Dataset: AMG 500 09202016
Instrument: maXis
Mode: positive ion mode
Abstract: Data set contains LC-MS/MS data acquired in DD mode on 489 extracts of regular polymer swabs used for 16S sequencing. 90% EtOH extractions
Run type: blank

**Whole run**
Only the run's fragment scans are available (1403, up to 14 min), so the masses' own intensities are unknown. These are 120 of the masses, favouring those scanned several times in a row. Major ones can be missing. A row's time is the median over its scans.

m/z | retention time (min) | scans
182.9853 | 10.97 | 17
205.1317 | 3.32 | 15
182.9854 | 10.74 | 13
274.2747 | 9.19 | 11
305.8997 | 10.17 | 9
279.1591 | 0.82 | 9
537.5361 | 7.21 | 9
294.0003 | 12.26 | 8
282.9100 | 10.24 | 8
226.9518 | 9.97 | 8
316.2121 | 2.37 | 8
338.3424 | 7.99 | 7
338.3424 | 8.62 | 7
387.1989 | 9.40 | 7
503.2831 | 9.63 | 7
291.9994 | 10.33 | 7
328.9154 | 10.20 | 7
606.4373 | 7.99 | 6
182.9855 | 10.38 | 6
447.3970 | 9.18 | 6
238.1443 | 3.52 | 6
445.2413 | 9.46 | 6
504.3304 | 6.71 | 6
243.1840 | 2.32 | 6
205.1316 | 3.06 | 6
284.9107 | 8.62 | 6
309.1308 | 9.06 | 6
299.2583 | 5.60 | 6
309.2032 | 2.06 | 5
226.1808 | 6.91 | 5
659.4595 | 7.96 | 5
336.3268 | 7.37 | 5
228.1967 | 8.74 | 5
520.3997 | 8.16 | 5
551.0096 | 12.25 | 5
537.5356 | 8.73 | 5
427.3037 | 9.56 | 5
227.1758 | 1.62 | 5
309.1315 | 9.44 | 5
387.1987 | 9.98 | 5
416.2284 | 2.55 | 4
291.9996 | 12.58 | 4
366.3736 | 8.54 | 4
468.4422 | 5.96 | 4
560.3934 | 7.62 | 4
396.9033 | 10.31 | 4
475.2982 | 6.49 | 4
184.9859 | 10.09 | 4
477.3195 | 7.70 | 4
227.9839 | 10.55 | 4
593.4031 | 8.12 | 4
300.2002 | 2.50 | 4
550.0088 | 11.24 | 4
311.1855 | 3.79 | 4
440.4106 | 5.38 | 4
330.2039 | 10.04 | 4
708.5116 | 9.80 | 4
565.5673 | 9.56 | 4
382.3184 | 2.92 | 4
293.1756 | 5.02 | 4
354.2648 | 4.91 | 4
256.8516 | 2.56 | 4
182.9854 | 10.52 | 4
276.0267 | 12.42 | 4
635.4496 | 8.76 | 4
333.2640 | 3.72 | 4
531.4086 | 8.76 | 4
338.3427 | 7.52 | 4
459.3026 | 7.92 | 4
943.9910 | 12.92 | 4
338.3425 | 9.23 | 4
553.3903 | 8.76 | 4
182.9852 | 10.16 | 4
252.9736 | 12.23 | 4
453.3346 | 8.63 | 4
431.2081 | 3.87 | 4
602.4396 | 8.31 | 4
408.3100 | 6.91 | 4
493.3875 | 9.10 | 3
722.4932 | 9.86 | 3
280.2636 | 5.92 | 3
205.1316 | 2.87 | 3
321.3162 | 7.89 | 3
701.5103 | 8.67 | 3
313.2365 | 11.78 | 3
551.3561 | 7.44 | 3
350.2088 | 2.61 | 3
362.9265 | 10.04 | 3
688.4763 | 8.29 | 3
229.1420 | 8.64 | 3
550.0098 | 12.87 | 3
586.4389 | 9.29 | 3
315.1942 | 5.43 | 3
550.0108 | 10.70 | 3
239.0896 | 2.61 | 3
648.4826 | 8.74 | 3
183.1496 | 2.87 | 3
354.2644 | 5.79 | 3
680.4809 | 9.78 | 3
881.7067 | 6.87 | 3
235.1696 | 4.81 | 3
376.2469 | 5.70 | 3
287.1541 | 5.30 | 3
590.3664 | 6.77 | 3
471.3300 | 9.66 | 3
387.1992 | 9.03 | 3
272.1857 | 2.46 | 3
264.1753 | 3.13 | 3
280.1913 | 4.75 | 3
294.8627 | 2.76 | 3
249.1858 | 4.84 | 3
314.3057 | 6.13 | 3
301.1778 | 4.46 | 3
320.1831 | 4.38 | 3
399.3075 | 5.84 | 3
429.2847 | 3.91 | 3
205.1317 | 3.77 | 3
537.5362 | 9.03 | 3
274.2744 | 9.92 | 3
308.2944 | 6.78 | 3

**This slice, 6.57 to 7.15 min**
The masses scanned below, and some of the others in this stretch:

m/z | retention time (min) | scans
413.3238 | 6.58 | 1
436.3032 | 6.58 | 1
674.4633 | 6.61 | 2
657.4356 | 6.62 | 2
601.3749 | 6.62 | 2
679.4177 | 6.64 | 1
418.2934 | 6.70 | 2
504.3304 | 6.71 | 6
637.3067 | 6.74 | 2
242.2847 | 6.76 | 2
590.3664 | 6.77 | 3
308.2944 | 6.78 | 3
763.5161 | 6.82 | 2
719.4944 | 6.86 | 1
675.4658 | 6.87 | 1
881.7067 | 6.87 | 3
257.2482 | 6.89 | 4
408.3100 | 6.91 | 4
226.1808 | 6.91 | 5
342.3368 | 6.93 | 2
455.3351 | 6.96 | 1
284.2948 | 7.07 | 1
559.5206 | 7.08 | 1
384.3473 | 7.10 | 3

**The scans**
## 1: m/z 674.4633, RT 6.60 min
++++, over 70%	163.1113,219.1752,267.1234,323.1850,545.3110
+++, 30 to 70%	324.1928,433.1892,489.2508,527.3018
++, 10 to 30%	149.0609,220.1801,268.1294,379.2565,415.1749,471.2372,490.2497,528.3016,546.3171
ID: [M+NH4]+ of C39H60O8, probably CC(C)(C)c1cc(CCC(=O)OCC(CO)(CO)COC(=O)CCc2cc(C(C)(C)C)c(O)c(C(C)(C)C)c2)cc(C(C)(C)C)c1O. Confidence 0.70. Class: Benzene and substituted derivatives.
Structure candidates for C39H60O8 [M+NH4]+, most likely first: CC(C)(C)c1cc(CCC(=O)OCC(CO)(CO)COC(=O)CCc2cc(C(C)(C)C)c(O)c(C(C)(C)C)c2)cc(C(C)(C)C)c1O 70% | none of these 30%

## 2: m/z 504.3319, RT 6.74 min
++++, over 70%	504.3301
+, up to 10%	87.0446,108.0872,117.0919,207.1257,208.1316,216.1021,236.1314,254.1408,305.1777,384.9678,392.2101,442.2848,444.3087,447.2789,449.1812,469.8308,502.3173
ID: Losses from the precursor: C2H4O2 to 444.3087. By mass alone: 117.0919 C6H13O2+, 87.0446 C4H7O2+.

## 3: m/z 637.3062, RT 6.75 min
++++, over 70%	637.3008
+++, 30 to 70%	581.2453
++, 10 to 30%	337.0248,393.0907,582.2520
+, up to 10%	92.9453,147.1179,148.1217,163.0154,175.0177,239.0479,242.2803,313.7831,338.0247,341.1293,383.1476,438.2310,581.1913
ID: Losses from the precursor: C4H8 to 581.2453. Likely formula C33H50O8P2 ([M+H]+, ion C33H51O8P2+). A better scan would help confirm this. Confidence 0.74.
Structure candidates for C33H50O8P2 [M+H]+, most likely first: CC(C)(C)c1ccc(OP2(=O)OCC3(CO2)COP(=O)(Oc2ccc(C(C)(C)C)cc2C(C)(C)C)OC3)c(C(C)(C)C)c1 35% | none of these 65%

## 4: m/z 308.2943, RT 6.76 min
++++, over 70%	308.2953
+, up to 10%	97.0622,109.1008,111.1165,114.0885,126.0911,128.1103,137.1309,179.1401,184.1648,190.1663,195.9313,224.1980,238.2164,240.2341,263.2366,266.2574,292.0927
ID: Losses from the precursor: C2H7N to 263.2366. Fragments: 238.2164 C15H28NO+, 111.1165 C8H15+, 109.1008 C8H13+. Best ion formula, uncertain: C20H38NO+.

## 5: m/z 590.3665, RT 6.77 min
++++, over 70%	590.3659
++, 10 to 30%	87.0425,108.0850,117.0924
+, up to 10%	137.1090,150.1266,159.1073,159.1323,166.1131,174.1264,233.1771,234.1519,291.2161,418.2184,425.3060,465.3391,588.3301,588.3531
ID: Unknown.

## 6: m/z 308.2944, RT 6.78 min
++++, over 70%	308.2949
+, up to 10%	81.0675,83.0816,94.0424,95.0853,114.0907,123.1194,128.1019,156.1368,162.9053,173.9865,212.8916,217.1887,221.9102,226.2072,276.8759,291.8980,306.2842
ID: Fragment formulas: 114.0907 C6H12NO+, 95.0853 C7H11+. Best ion formula, uncertain: C20H38NO+.

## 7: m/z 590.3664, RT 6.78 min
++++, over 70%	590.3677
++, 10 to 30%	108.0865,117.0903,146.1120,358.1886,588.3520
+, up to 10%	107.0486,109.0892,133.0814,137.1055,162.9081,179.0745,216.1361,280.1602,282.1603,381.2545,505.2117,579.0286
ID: No confident match or formula.

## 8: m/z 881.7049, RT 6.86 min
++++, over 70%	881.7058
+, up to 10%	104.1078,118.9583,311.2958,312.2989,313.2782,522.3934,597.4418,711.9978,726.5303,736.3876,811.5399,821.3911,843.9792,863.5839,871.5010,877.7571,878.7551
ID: By mass alone: 104.1078 C5H14NO+. Commonly read as 104.1078 (choline), though other structures fit.

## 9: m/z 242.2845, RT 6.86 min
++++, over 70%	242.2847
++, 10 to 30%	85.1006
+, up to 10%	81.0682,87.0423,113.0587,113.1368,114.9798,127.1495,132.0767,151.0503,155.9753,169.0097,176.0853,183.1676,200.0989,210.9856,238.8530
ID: Ion formula C16H36N+; adduct and structure open.

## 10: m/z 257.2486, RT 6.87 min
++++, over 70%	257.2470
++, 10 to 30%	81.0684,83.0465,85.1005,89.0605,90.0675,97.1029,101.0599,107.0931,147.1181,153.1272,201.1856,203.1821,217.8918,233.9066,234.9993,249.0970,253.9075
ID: Losses from the precursor: C4H8 to 201.1856. Best ion formula, uncertain: C16H33O2+.

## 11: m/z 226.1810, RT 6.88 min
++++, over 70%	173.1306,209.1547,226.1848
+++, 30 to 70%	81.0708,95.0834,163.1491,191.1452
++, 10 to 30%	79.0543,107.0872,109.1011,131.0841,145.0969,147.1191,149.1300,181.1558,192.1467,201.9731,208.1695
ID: Losses from the precursor: NH3 to 209.1547, H2O to 208.1695. By mass alone: 109.1011 C8H13+, 81.0708 C6H9+, 79.0543 C6H7+.

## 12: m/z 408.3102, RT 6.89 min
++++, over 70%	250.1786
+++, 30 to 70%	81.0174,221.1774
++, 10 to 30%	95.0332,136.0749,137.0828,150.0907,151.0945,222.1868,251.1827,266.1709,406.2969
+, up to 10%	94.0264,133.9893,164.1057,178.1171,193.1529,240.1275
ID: Best ion formula, uncertain: C24H42NO4+. A better scan would help confirm this. Confidence 0.79.

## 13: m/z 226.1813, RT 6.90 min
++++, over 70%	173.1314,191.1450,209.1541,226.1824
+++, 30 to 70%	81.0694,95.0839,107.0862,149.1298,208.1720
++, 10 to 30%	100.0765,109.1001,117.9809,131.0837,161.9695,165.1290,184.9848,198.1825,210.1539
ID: Losses from the precursor: NH3 to 209.1541, H2O + NH3 to 191.1450. By mass alone: 107.0862 C8H11+, 100.0765 C5H10NO+, 81.0694 C6H9+.

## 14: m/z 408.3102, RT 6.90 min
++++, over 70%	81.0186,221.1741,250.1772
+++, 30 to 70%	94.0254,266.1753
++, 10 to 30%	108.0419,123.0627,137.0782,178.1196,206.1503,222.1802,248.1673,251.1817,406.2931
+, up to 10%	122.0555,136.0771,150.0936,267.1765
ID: Best ion formula, uncertain: C24H42NO4+. A better scan would help confirm this. Confidence 0.82.

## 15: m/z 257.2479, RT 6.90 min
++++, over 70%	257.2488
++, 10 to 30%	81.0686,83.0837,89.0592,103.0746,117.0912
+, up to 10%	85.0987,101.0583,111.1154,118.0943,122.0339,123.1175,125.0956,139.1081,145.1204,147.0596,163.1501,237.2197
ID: Ion formula C16H33O2+; adduct and structure open. A better scan would help confirm this.

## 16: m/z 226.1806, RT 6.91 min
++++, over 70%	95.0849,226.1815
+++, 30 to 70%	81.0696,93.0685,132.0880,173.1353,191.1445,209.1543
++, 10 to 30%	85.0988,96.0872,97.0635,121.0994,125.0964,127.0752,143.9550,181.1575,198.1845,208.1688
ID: Losses from the precursor: NH3 to 209.1543, H2O to 208.1688, CO to 198.1845. Fragment formulas: 95.0849 C7H11+, 81.0696 C6H9+. Ion formula C13H24NO2+; adduct and structure open.

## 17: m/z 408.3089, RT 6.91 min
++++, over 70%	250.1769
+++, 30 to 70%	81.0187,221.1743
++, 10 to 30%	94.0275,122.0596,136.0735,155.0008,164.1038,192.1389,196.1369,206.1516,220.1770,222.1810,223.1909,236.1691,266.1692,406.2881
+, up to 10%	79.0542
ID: Best ion formula, uncertain: C24H42NO4+. A better scan would help confirm this.

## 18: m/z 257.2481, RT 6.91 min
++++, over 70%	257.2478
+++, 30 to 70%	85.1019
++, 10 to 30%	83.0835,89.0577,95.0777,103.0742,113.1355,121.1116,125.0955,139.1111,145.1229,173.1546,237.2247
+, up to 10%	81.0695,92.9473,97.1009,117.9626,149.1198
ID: Fragments: 145.1229 C8H17O2+, 125.0955 C8H13O+, 103.0742 C5H11O2+, 85.1019 C6H13+. Ion formula C16H33O2+; adduct and structure open.

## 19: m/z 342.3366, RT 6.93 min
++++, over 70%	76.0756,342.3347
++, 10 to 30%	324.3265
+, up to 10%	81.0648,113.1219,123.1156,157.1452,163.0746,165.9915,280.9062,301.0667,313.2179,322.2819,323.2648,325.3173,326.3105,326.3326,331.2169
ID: Likely formula C21H43NO2 ([M+H]+, ion C21H44NO2+). Confidence 0.96.
Structure candidates for C21H43NO2 [M+H]+, most likely first: N-(2-hydroxypropyl)octadecanamide, CCCCCCCCCCCCCCCCCC(=O)NCC(C)O 38% | none of these 62%

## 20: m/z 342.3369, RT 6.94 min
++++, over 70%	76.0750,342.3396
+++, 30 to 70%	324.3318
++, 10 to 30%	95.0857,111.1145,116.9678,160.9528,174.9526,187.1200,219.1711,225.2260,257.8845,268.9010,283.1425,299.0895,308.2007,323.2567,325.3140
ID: By mass alone: 95.0857 C7H11+, 76.0750 C3H10NO+.

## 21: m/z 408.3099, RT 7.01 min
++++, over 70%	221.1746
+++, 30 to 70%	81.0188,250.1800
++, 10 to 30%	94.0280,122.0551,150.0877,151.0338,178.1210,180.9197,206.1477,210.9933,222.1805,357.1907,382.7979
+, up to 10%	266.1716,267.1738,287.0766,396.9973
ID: Fragment formulas: 250.1800 C15H24NO2+, 221.1746 C11H25O4+, 94.0280 C5H4NO+. Best ion formula, uncertain: C24H42NO4+. Confidence 0.87.

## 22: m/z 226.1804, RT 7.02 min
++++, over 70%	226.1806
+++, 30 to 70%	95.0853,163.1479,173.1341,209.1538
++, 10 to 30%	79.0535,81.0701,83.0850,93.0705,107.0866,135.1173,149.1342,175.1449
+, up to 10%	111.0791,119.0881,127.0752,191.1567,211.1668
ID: Losses from the precursor: NH3 to 209.1538, C3H9NO2 to 135.1173. Likely formula C13H23NO2 ([M+H]+, ion C13H24NO2+).

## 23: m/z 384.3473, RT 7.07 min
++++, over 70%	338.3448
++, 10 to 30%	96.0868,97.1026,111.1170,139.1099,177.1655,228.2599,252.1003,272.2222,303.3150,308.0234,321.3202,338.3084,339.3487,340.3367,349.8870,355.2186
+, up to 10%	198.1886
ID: Ion formula C23H46NO3+; adduct and structure open. A better scan would help confirm this.

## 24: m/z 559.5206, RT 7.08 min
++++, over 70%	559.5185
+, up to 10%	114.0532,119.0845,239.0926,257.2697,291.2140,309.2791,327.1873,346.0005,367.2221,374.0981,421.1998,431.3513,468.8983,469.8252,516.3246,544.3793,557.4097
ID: Best ion formula, uncertain: C34H68N2NaO2+. This ion alone may not settle the call.

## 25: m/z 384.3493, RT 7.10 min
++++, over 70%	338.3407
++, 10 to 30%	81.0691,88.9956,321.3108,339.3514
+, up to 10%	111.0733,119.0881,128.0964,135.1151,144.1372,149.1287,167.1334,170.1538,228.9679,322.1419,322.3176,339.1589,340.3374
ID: Likely formula C23H45NO3 ([M+H]+, ion C23H46NO3+). A better scan would help confirm this. Confidence 0.71.
Structure candidates for C23H45NO3 [M+H]+, most likely first: Serinolamide A, CCCCCCCCCCCCCC=CCCC(=O)N(C)C(CO)COC 5% | 5-(octadecylamino)-5-oxopentanoic acid, CCCCCCCCCCCCCCCCCCNC(=O)CCCC(=O)O 5% | none of these 90%

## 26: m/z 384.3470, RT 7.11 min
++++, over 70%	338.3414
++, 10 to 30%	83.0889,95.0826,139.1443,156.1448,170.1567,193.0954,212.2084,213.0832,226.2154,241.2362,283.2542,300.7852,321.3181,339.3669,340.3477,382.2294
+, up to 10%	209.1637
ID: Losses from the precursor: CH2O2 to 338.3414. Assigned product ions: 338.3414 C22H44NO+, 226.2154 C14H28NO+. Ion formula C23H46NO3+; adduct and structure open.

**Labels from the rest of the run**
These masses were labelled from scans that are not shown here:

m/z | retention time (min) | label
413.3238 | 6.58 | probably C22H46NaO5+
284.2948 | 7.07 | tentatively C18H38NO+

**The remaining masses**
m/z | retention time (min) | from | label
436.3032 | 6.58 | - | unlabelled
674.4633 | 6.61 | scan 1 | likely CC(C)(C)c1cc(CCC(=O)OCC(CO)(CO)COC(=O)CCc2cc(C(C)(C)C)c(O)c(C(C)(C)C)c2)cc(C(C)(C)C)c1O, C39H60O8 [M+NH4]+, usually a lab contaminant
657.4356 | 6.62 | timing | probably [M+H]+ of the molecule that gives 674.4633 (C39H60O8), usually a lab contaminant
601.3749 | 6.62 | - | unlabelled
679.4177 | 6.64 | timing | probably [M+Na]+ of the molecule that gives 674.4633 (C39H60O8), usually a lab contaminant
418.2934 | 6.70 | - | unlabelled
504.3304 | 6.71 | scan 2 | unlabelled
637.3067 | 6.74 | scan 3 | probably C33H50O8P2 [M+H]+
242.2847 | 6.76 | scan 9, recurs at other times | probably C16H36N+ (perhaps background, or a peak's tail)
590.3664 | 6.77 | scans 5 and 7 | unlabelled
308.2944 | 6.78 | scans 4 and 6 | tentatively C20H38NO+
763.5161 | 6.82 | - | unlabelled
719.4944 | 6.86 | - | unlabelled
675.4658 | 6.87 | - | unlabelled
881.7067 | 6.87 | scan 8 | unlabelled
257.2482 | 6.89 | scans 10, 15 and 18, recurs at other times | tentatively C16H33O2+ (perhaps background, or a peak's tail)
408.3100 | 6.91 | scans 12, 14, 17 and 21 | tentatively C24H42NO4+
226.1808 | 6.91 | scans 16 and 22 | probably C13H23NO2 [M+H]+
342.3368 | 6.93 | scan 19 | probably C21H43NO2 [M+H]+
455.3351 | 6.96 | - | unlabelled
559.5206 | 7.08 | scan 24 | tentatively C34H68N2NaO2+
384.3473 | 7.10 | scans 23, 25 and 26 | probably C23H45NO3 [M+H]+

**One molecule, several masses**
- At 6.61 min, 3 masses probably come from one molecule, likely CC(C)(C)c1cc(CCC(=O)OCC(CO)(CO)COC(=O)CCc2cc(C(C)(C)C)c(O)c(C(C)(C)C)c2)cc(C(C)(C)C)c1O (C39H60O8), usually a lab contaminant: 674.4633 [M+NH4]+, 657.4356 [M+H]+ and 679.4177 [M+Na]+.